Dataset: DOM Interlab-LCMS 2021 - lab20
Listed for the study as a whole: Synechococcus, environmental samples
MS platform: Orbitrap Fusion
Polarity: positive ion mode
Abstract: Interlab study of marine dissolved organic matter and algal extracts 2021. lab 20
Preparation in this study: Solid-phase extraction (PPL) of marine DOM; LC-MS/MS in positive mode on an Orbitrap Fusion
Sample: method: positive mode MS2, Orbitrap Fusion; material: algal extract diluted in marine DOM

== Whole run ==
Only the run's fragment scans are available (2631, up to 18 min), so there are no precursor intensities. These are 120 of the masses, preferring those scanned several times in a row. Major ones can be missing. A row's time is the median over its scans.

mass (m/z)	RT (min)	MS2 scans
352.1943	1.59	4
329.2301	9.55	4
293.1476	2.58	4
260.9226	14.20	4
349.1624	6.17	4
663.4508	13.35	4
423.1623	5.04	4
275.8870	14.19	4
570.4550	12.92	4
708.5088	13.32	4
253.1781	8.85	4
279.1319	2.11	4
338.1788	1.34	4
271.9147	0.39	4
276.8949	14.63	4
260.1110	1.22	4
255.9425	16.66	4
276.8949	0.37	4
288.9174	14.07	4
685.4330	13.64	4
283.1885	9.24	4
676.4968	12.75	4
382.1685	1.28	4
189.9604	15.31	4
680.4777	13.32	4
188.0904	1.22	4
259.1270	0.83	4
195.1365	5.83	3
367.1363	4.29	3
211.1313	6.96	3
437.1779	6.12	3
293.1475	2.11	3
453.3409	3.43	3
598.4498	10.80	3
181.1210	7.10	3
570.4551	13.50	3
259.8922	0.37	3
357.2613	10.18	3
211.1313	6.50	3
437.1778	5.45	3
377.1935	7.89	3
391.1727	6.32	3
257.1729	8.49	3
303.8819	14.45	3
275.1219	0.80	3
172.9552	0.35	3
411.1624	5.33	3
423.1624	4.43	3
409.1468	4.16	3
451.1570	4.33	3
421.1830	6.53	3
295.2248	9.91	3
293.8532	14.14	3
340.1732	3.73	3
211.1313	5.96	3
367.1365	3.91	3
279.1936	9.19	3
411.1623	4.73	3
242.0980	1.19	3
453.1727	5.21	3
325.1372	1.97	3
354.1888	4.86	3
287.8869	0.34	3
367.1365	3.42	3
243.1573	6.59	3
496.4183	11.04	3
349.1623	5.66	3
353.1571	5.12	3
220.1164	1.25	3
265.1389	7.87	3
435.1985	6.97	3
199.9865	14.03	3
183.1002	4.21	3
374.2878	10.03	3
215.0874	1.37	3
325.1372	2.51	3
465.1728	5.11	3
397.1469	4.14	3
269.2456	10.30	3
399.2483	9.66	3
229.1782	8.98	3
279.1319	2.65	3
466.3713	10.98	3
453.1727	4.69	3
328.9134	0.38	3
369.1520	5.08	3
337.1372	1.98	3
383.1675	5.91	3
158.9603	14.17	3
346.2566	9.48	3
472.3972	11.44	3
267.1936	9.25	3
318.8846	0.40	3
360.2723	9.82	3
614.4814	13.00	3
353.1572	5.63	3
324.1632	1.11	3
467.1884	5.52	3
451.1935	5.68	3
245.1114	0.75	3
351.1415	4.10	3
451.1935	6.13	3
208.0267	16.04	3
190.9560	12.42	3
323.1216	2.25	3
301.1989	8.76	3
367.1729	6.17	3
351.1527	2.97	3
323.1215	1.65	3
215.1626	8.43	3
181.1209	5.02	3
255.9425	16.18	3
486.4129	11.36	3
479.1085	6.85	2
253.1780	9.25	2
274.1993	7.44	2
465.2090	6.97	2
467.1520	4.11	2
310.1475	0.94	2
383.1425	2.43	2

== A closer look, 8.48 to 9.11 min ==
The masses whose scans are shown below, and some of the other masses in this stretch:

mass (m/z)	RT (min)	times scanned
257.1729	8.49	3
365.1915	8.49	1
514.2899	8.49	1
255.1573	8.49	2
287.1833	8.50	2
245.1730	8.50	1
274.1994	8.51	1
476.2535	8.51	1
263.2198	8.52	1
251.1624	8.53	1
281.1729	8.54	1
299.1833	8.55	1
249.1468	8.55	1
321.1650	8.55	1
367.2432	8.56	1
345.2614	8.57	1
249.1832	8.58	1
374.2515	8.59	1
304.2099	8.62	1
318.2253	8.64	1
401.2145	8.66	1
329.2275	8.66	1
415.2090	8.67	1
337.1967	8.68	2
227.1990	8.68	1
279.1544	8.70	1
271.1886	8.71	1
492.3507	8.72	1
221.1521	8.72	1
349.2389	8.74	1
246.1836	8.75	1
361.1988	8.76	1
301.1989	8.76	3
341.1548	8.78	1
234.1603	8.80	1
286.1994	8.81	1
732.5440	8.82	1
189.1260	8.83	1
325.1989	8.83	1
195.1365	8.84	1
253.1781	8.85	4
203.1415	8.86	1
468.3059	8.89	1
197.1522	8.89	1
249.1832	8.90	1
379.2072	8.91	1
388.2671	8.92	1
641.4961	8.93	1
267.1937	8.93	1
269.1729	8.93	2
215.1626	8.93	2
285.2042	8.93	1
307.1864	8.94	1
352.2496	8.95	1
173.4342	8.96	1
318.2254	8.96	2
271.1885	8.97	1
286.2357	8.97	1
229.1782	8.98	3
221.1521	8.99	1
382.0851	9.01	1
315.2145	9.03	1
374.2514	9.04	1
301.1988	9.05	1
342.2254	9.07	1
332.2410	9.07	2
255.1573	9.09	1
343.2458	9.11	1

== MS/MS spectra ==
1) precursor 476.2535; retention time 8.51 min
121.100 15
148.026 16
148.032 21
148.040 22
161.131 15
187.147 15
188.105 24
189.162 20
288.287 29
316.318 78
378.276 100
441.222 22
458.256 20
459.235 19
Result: Mass differences fit H3PO4 to 378.276. Fragments with one fitting formula: 161.131 C12H17+, 121.100 C9H13+.

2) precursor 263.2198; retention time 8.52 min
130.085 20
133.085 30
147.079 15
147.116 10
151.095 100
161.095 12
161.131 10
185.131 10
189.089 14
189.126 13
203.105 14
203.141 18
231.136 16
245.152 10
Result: Best ion formula, uncertain: C14H31O4+.

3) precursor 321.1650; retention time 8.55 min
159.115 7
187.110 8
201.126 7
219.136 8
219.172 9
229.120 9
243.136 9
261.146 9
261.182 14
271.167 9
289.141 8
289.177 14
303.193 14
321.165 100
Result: Best ion formula, uncertain: C16H26NaO5+. Another ion of the same compound would help confirm this.
Peak assignments: 159.115 C12H15+; 187.110 C13H15O+; 201.126 C14H17O+; 219.136 C14H19O2+; 219.172 C15H23O+; 229.120 C15H17O2+; 243.136 C16H19O2+; 261.146 C16H21O3+; 321.165 C16H26NaO5+ precursor

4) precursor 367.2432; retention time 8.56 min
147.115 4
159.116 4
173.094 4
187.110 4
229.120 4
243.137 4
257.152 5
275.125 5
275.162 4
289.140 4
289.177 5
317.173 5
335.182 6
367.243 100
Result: Best ion formula, uncertain: C19H36NaO5+. Another ion of the same compound would help confirm this.

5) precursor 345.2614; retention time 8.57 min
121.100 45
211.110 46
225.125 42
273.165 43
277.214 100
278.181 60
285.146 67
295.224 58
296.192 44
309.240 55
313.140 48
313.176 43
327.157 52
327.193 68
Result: Likely formula C19H36O5 ([M+H]+, ion C19H37O5+).

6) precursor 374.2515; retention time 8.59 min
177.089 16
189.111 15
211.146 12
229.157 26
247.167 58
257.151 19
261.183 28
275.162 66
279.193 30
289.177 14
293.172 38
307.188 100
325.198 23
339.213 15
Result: [M+NH4]+ of C19H32O6; a weak lead is dimethyl 6,12-dioxoheptadecanedioate, COC(=O)CCCCC(=O)CCCCCC(=O)CCCCC(=O)OC or something close to it.
Peak assignments: 177.089 C11H13O2+; 189.111 C9H17O4+; 211.146 C16H19+; 229.157 C16H21O+; 247.167 C16H23O2+; 257.151 C17H21O2+; 261.183 C17H25O2+; 275.162 C17H23O3+; 279.193 C17H27O3+; 289.177 C18H25O3+; 293.172 C17H25O4+; 307.188 C18H27O4+; 325.198 C18H29O5+; 339.213 C19H31O5+ loss of H2O + NH3

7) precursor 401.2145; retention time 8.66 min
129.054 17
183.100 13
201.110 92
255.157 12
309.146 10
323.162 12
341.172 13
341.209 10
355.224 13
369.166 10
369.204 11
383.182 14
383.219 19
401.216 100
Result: Possibly a dimer of the ion at 201.110. Mass differences fit C6H10O4 to 255.157. Fragments with one fitting formula: 129.054 C6H9O3+. Candidate ion formulas, none certain: C20H33O8+ 0.17.

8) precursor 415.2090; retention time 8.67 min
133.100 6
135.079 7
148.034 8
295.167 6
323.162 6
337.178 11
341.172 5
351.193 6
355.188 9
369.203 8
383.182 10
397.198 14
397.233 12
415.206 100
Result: Tentatively Eplerenone, COC(=O)C1CC2=CC(=O)CCC2(C)C23OC2CC2(C)C(CCC24CCC(=O)O4)C13 (C24H30O6, [M+H]+).
Structure candidates, most likely first: Eplerenone, COC(=O)C1CC2=CC(=O)CCC2(C)C23OC2CC2(C)C(CCC24CCC(=O)O4)C13 as [M+H]+ 0.61; COC(=O)C1CC2=CC(=O)CCC2(C)C2C3OC3C3(C)C(CCC34CCC(=O)O4)C12 as [M+H]+ 0.13; Eplerenone hydroxy acid, COC(=O)C1CC2=CC(=O)CCC2(C)C23OC2CC2(C)C(CCC2(O)CCC(=O)O)C13 as [M+H-H2O]+ 0.06; COC(=O)C1CC2=CC(=O)CCC2(C)C23OC2CC2(C)C(CCC24CC(=O)CO4)C13 as [M+H]+ 0.05; COC(=O)C1C=C2CC(=O)CCC2(C)C2C(=O)CC3(C)C(CCC34CCC(=O)O4)C12 as [M+H]+ 0.05; other 0.10
Peak assignments: 133.100 C10H13+; 135.079 C9H11O+; 295.167 C20H23O2+; 323.162 C21H23O3+ loss of C3H8O3; 337.178 C22H25O3+ loss of C2H6O3; 341.172 C21H25O4+ loss of C3H6O2; 351.193 C23H27O3+ loss of CH2O2 + H2O; 355.188 C22H27O4+ loss of C2H4O2; 369.203 C23H29O4+ loss of CH2O2; 383.182 C23H27O5+ loss of CH4O; 397.198 C24H29O5+ loss of H2O; 415.206 C24H31O6+ precursor

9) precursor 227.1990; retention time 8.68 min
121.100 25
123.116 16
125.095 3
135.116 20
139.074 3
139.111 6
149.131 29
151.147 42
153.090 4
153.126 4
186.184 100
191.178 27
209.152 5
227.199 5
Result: Likely formula C14H26O2 ([M+H]+, ion C14H27O2+).
Peak assignments: 121.100 C9H13+; 123.116 C9H15+; 139.111 C9H15O+ loss of C5H12O; 149.131 C11H17+; 151.147 C11H19+ loss of C3H8O2; 191.178 C14H23+ loss of 2 H2O; 227.199 C14H27O2+ precursor

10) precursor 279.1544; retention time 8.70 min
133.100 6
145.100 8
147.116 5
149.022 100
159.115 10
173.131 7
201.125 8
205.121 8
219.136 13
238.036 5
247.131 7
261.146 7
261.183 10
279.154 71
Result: Not annotated.

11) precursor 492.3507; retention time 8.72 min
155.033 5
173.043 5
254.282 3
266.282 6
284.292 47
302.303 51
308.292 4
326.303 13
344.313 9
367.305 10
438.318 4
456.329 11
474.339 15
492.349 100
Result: Mass differences fit H2O to 474.339, 2 H2O to 456.329. Candidate ion formulas, none certain: C25H50NO8+ 0.86. The first would be C25H49NO8 as [M+H]+. Assuming C25H50NO8+: fragments: 474.339 C25H48NO7+, 456.329 C25H46NO6+, 438.318 C25H44NO5+, 344.313 C20H42NO3+, 326.303 C20H40NO2+, 308.292 C20H38NO+, 302.303 C18H40NO2+, 284.292 C18H38NO+, 266.282 C18H36N+, 254.282 C17H36N+, 173.043 C7H9O5+, 155.033 C7H7O4+.

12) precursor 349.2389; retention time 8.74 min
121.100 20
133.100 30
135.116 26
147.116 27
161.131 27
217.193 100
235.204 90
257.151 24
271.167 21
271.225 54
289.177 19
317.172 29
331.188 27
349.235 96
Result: Fragments with one fitting formula: 161.131 C12H17+, 147.116 C11H15+, 135.116 C10H15+, 133.100 C10H13+, 121.100 C9H13+. Candidate ion formulas, none certain: C18H37O4S+ 0.15.

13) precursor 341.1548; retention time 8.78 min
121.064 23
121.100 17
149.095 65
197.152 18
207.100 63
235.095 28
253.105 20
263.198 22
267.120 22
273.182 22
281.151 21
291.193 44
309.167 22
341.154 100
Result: Best ion formula, uncertain: C15H26NaO7+. This spectrum alone may not be enough to confirm it.
Peak assignments: 121.064 C8H9O+; 121.100 C9H13+; 149.095 C10H13O+; 197.152 C12H21O2+; 207.100 C12H15O3+; 235.095 C13H15O4+; 253.105 C13H17O5+; 267.120 C14H19O5+; 341.154 C15H26NaO7+ precursor

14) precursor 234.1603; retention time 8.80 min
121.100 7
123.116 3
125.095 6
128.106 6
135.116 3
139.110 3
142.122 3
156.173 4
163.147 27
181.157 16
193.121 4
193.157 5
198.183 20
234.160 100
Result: Mass differences fit HCl to 198.183. Fragments with one fitting formula: 163.147 C12H19+, 156.173 C10H22N+, 142.122 C8H16NO+, 139.110 C9H15O+, 135.116 C10H15+, 128.106 C7H14NO+, 125.095 C8H13O+, 123.116 C9H15+, 121.100 C9H13+.

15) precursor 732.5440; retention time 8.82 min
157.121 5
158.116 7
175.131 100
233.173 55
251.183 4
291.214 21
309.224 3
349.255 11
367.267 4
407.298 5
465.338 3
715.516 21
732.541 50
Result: Mass differences fit NH3 to 715.516. Fragments with one fitting formula: 158.116 C8H16NO2+. Candidate ion formulas, none certain: C40H75N3NaO7+ 0.13.

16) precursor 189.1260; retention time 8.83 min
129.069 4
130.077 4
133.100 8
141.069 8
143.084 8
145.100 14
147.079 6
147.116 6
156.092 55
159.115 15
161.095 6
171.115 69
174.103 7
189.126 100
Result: Ion formula C13H17O+; adduct and structure open.
Peak assignments: 129.069 C10H9+ loss of C3H8O; 133.100 C10H13+ loss of C3H4O; 141.069 C11H9+; 143.084 C11H11+ loss of C2H6O; 145.100 C11H13+ loss of C2H4O; 147.079 C10H11O+ loss of C3H6; 147.116 C11H15+ loss of C2H2O; 156.092 C12H12+•; 159.115 C12H15+ loss of CH2O; 161.095 C11H13O+ loss of C2H4; 171.115 C13H15+ loss of H2O; 174.103 C12H14O+•; 189.126 C13H17O+ precursor

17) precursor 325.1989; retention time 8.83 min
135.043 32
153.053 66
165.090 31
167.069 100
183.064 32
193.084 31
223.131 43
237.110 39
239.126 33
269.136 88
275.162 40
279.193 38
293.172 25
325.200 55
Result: Ion formula C18H29O5+; adduct and structure open.
Peak assignments: 135.043 C8H7O2+; 153.053 C8H9O3+; 165.090 C10H13O2+; 167.069 C9H11O3+; 183.064 C9H11O4+; 193.084 C11H13O3+; 223.131 C13H19O3+; 237.110 C13H17O4+ loss of C5H12O; 239.126 C13H19O4+ loss of C5H10O; 269.136 C14H21O5+ loss of C4H8; 275.162 C17H23O3+; 279.193 C17H27O3+ loss of CH2O2; 293.172 C17H25O4+ loss of CH4O; 325.200 C18H29O5+ precursor

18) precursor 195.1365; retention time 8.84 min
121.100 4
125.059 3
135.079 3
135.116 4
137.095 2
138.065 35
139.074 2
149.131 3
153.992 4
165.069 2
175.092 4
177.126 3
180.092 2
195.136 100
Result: Likely formula C12H18O2 ([M+H]+, ion C12H19O2+).

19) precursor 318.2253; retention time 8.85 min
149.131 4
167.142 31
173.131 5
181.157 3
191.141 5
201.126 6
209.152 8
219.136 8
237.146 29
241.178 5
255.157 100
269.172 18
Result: Likely formula C16H28O5 ([M+NH4]+, ion C16H32NO5+).
Structure candidates for C16H28O5 [M+NH4]+, most likely first: dimethyl 3-oxotetradecanedioate, COC(=O)CCCCCCCCCCC(=O)CC(=O)OC 0.33; other 0.67
Peak assignments: 167.142 C11H19O+; 173.131 C13H17+; 191.141 C13H19O+; 201.126 C14H17O+; 209.152 C13H21O2+; 219.136 C14H19O2+; 237.146 C14H21O3+; 241.178 C14H25O3+ loss of C2H7NO2; 255.157 C14H23O4+; 269.172 C15H25O4+

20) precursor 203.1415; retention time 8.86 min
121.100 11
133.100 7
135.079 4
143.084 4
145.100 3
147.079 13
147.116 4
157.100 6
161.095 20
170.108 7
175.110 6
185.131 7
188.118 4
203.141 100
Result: Ion formula C14H19O+; adduct and structure open.
Peak assignments: 121.100 C9H13+ loss of C5H6O; 133.100 C10H13+ loss of C4H6O; 135.079 C9H11O+ loss of C5H8; 143.084 C11H11+ loss of C3H8O; 145.100 C11H13+ loss of C3H6O; 147.079 C10H11O+ loss of C4H8; 147.116 C11H15+ loss of C3H4O; 157.100 C12H13+ loss of C2H6O; 161.095 C11H13O+ loss of C3H6; 170.108 C13H14+•; 175.110 C12H15O+ loss of C2H4; 185.131 C14H17+ loss of H2O; 188.118 C13H16O+•; 203.141 C14H19O+ precursor

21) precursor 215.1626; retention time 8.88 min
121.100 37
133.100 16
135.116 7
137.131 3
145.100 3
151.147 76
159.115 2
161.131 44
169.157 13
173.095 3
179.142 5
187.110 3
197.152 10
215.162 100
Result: Ion formula C12H23O3+; adduct and structure open.
Peak assignments: 121.100 C9H13+; 133.100 C10H13+; 135.116 C10H15+; 137.131 C10H17+ loss of C2H6O3; 151.147 C11H19+ loss of CH2O2 + H2O; 161.131 C12H17+ loss of 3 H2O; 169.157 C11H21O+ loss of CH2O2; 179.142 C12H19O+ loss of 2 H2O; 197.152 C12H21O2+ loss of H2O; 215.162 C12H23O3+ precursor

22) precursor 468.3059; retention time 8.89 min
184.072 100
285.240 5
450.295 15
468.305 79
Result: Lipid LPC 14:0 (C22H46NO7P, [M+H]+), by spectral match.
Peak assignments: 184.072 C5H15NO4P+; 285.240 C17H33O3+; 450.295 C22H45NO6P+ loss of H2O; 468.305 C22H47NO7P+ precursor

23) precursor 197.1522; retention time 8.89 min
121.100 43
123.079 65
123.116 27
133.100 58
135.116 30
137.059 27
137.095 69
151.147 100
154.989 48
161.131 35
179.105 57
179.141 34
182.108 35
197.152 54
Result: Ion formula C12H21O2+; adduct and structure open.
Peak assignments: 121.100 C9H13+ loss of C3H8O2; 123.079 C8H11O+ loss of C4H10O; 123.116 C9H15+ loss of C3H6O2; 133.100 C10H13+; 135.116 C10H15+ loss of C2H6O2; 137.095 C9H13O+ loss of C3H8O; 151.147 C11H19+ loss of CH2O2; 161.131 C12H17+ loss of 2 H2O; 179.141 C12H19O+ loss of H2O; 197.152 C12H21O2+ precursor

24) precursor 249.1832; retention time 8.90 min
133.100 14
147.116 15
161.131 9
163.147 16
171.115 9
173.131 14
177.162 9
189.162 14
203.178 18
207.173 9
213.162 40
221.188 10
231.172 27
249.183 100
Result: Ion formula C16H25O2+; adduct and structure open.
Peak assignments: 133.100 C10H13+; 147.116 C11H15+; 161.131 C12H17+ loss of C4H8O2; 163.147 C12H19+ loss of C4H6O2; 171.115 C13H15+; 173.131 C13H17+ loss of C3H8O2; 177.162 C13H21+ loss of C3H4O2; 189.162 C14H21+ loss of C2H4O2; 203.178 C15H23+ loss of CH2O2; 207.173 C14H23O+ loss of C2H2O; 213.162 C16H21+ loss of 2 H2O; 221.188 C15H25O+ loss of CO; 231.172 C16H23O+ loss of H2O; 249.183 C16H25O2+ precursor

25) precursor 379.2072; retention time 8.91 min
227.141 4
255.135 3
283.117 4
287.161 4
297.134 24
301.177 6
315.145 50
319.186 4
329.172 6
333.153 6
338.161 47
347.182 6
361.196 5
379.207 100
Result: Best ion formula, uncertain: C21H31O6+. A better scan would help confirm this.

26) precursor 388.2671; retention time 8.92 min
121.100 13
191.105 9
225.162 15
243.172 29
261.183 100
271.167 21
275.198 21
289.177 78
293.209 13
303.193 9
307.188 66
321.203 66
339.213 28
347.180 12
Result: Likely formula C20H34O6 ([M+NH4]+, ion C20H38NO6+).
Peak assignments: 121.100 C9H13+; 191.105 C12H15O2+; 225.162 C17H21+; 243.172 C17H23O+; 261.183 C17H25O2+; 271.167 C18H23O2+; 275.198 C18H27O2+; 289.177 C18H25O3+; 293.209 C18H29O3+; 303.193 C19H27O3+; 307.188 C18H27O4+; 321.203 C19H29O4+; 339.213 C19H31O5+

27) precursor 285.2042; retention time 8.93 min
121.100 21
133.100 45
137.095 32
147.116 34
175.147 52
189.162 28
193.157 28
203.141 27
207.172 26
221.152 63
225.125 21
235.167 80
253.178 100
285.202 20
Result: Likely formula C16H28O4 ([M+H]+, ion C16H29O4+).
Peak assignments: 121.100 C9H13+; 133.100 C10H13+; 137.095 C9H13O+; 147.116 C11H15+; 175.147 C13H19+; 189.162 C14H21+; 193.157 C13H21O+ loss of C3H8O3; 203.141 C14H19O+; 207.172 C14H23O+ loss of C2H6O3; 221.152 C14H21O2+; 235.167 C15H23O2+; 253.178 C15H25O3+ loss of CH4O; 285.202 C16H29O4+ precursor

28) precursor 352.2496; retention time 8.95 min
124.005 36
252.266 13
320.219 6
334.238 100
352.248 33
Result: Likely formula C17H37NO4S ([M+H]+, ion C17H38NO4S+).
Structure candidates for C17H37NO4S [M+H]+, most likely first: Capnine, CC(C)CCCCCCCCCCCC(O)C(N)CS(=O)(=O)O 0.22; CCCCCCCCCCCCCCC(O)C(N)CS(=O)(=O)O (in silico) 0.07; other 0.71
Peak assignments: 124.005 C2H6NO3S+; 252.266 C17H34N+; 334.238 C17H36NO3S+ loss of H2O; 352.248 C17H38NO4S+ precursor

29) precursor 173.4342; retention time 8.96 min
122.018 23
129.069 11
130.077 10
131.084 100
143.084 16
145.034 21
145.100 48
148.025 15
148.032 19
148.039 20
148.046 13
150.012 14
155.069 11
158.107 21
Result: No confident match or formula.

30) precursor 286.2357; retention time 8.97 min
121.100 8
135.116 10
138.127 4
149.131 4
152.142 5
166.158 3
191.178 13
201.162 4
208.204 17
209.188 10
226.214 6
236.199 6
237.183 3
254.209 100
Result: Likely formula C16H31NO3 ([M+H]+, ion C16H32NO3+).
Peak assignments: 121.100 C9H13+; 135.116 C10H15+; 149.131 C11H17+; 152.142 C10H18N+; 191.178 C14H23+; 208.204 C14H26N+ loss of C2H6O3; 209.188 C14H25O+ loss of C2H7NO2; 226.214 C14H28NO+ loss of C2H4O2; 236.199 C15H26NO+; 254.209 C15H28NO2+ loss of CH4O

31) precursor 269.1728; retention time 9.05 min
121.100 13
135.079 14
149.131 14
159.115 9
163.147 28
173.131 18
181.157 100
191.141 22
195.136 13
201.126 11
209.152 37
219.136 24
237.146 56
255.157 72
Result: Ion formula C15H25O4+; adduct and structure open. Possibly formed in the source.
Peak assignments: 121.100 C9H13+; 135.079 C9H11O+; 149.131 C11H17+; 159.115 C12H15+; 163.147 C12H19+; 173.131 C13H17+; 181.157 C12H21O+ loss of C3H4O3; 191.141 C13H19O+ loss of C2H6O3; 195.136 C12H19O2+ loss of C3H6O2; 201.126 C14H17O+; 209.152 C13H21O2+ loss of C2H4O2; 219.136 C14H19O2+; 237.146 C14H21O3+ loss of CH4O; 255.157 C14H23O4+ loss of CH2

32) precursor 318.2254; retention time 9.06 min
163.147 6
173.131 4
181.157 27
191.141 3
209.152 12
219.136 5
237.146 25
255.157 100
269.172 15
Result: Likely formula C16H28O5 ([M+NH4]+, ion C16H32NO5+).
Structure candidates for C16H28O5 [M+NH4]+, most likely first: dimethyl 3-oxotetradecanedioate, COC(=O)CCCCCCCCCCC(=O)CC(=O)OC 0.33; other 0.67
Peak assignments: 163.147 C12H19+; 181.157 C12H21O+; 209.152 C13H21O2+; 219.136 C14H19O2+; 237.146 C14H21O3+; 255.157 C14H23O4+; 269.172 C15H25O4+

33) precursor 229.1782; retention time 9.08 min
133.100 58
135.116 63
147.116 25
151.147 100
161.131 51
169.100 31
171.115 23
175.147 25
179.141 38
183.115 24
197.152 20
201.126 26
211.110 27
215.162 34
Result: Likely formula C13H24O3 ([M+H]+, ion C13H25O3+).
Peak assignments: 133.100 C10H13+; 135.116 C10H15+; 147.116 C11H15+; 151.147 C11H19+ loss of C2H6O3; 161.131 C12H17+; 175.147 C13H19+ loss of 3 H2O; 179.141 C12H19O+; 197.152 C12H21O2+ loss of CH4O; 215.162 C12H23O3+ loss of CH2

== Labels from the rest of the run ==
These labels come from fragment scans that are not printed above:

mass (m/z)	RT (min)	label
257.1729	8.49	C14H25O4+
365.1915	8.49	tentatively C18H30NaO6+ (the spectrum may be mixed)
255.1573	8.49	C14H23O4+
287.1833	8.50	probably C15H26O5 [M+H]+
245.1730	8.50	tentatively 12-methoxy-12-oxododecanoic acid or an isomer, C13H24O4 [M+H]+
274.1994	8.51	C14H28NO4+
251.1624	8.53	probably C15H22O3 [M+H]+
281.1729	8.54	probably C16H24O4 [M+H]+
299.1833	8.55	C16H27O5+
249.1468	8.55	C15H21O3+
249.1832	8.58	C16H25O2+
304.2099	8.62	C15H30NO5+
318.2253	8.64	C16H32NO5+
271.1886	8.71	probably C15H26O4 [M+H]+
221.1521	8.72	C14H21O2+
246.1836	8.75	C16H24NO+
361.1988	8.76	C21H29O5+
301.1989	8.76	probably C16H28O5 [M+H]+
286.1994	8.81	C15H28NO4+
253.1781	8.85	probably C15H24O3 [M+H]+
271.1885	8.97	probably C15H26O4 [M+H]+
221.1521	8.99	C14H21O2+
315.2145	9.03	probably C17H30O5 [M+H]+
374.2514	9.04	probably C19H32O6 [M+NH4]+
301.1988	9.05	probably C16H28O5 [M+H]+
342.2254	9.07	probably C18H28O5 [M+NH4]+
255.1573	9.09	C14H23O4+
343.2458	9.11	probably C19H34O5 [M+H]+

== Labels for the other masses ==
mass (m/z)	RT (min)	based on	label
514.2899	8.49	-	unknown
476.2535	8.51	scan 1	unknown
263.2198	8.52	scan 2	tentatively C14H31O4+
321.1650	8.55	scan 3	tentatively C16H26NaO5+
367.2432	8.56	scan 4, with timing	probably [M+Na]+ of the molecule that gives 345.2614 (C19H36O5)
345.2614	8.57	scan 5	probably C19H36O5 [M+H]+
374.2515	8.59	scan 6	tentatively dimethyl 6,12-dioxoheptadecanedioate or an isomer, C19H32O6 [M+NH4]+
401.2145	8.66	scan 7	unknown
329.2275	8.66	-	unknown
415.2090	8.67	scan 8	tentatively Eplerenone, C24H30O6 [M+H]+
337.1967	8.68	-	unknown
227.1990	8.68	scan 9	probably C14H26O2 [M+H]+
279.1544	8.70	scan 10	unknown
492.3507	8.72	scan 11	unknown
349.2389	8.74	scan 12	unknown
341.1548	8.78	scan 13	tentatively C15H26NaO7+
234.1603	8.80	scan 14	unknown
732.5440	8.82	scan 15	unknown
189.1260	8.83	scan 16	C13H17O+
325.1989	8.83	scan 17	C18H29O5+
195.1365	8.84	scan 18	probably C12H18O2 [M+H]+
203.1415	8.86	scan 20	C14H19O+
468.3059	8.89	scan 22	putatively LPC 14:0, C22H46NO7P [M+H]+
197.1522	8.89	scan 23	C12H21O2+
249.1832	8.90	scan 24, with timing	probably [M+H-2H2O]+ of the molecule that gives 285.2042 (C16H28O4)
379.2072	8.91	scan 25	tentatively C21H31O6+
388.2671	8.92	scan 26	probably C20H34O6 [M+NH4]+
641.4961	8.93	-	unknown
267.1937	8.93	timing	probably [M+H-H2O]+ of the molecule that gives 285.2042 (C16H28O4)
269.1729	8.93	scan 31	C15H25O4+
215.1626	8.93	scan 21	C12H23O3+
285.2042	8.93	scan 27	probably C16H28O4 [M+H]+
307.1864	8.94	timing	probably [M+Na]+ of the molecule that gives 285.2042 (C16H28O4)
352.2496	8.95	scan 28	probably C17H37NO4S [M+H]+
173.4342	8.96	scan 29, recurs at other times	unknown (perhaps background, or a peak's tail)
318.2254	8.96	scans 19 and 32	probably C16H28O5 [M+NH4]+
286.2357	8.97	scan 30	probably C16H31NO3 [M+H]+
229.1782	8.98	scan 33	probably C13H24O3 [M+H]+
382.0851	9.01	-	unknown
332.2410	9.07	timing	probably [M+NH4]+ of the molecule that gives 315.2145 (C17H30O5)

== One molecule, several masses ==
- At 8.57 min, 2 masses probably come from one molecule, C19H36O5: 345.2614 [M+H]+ and 367.2432 [M+Na]+.
- At 8.93 min, 4 masses probably come from one molecule, C16H28O4: 285.2042 [M+H]+, 307.1864 [M+Na]+, 267.1937 [M+H-H2O]+ and 249.1832 [M+H-2H2O]+.
- At 9.03 min, 2 masses probably come from one molecule, C17H30O5: 315.2145 [M+H]+ and 332.2410 [M+NH4]+.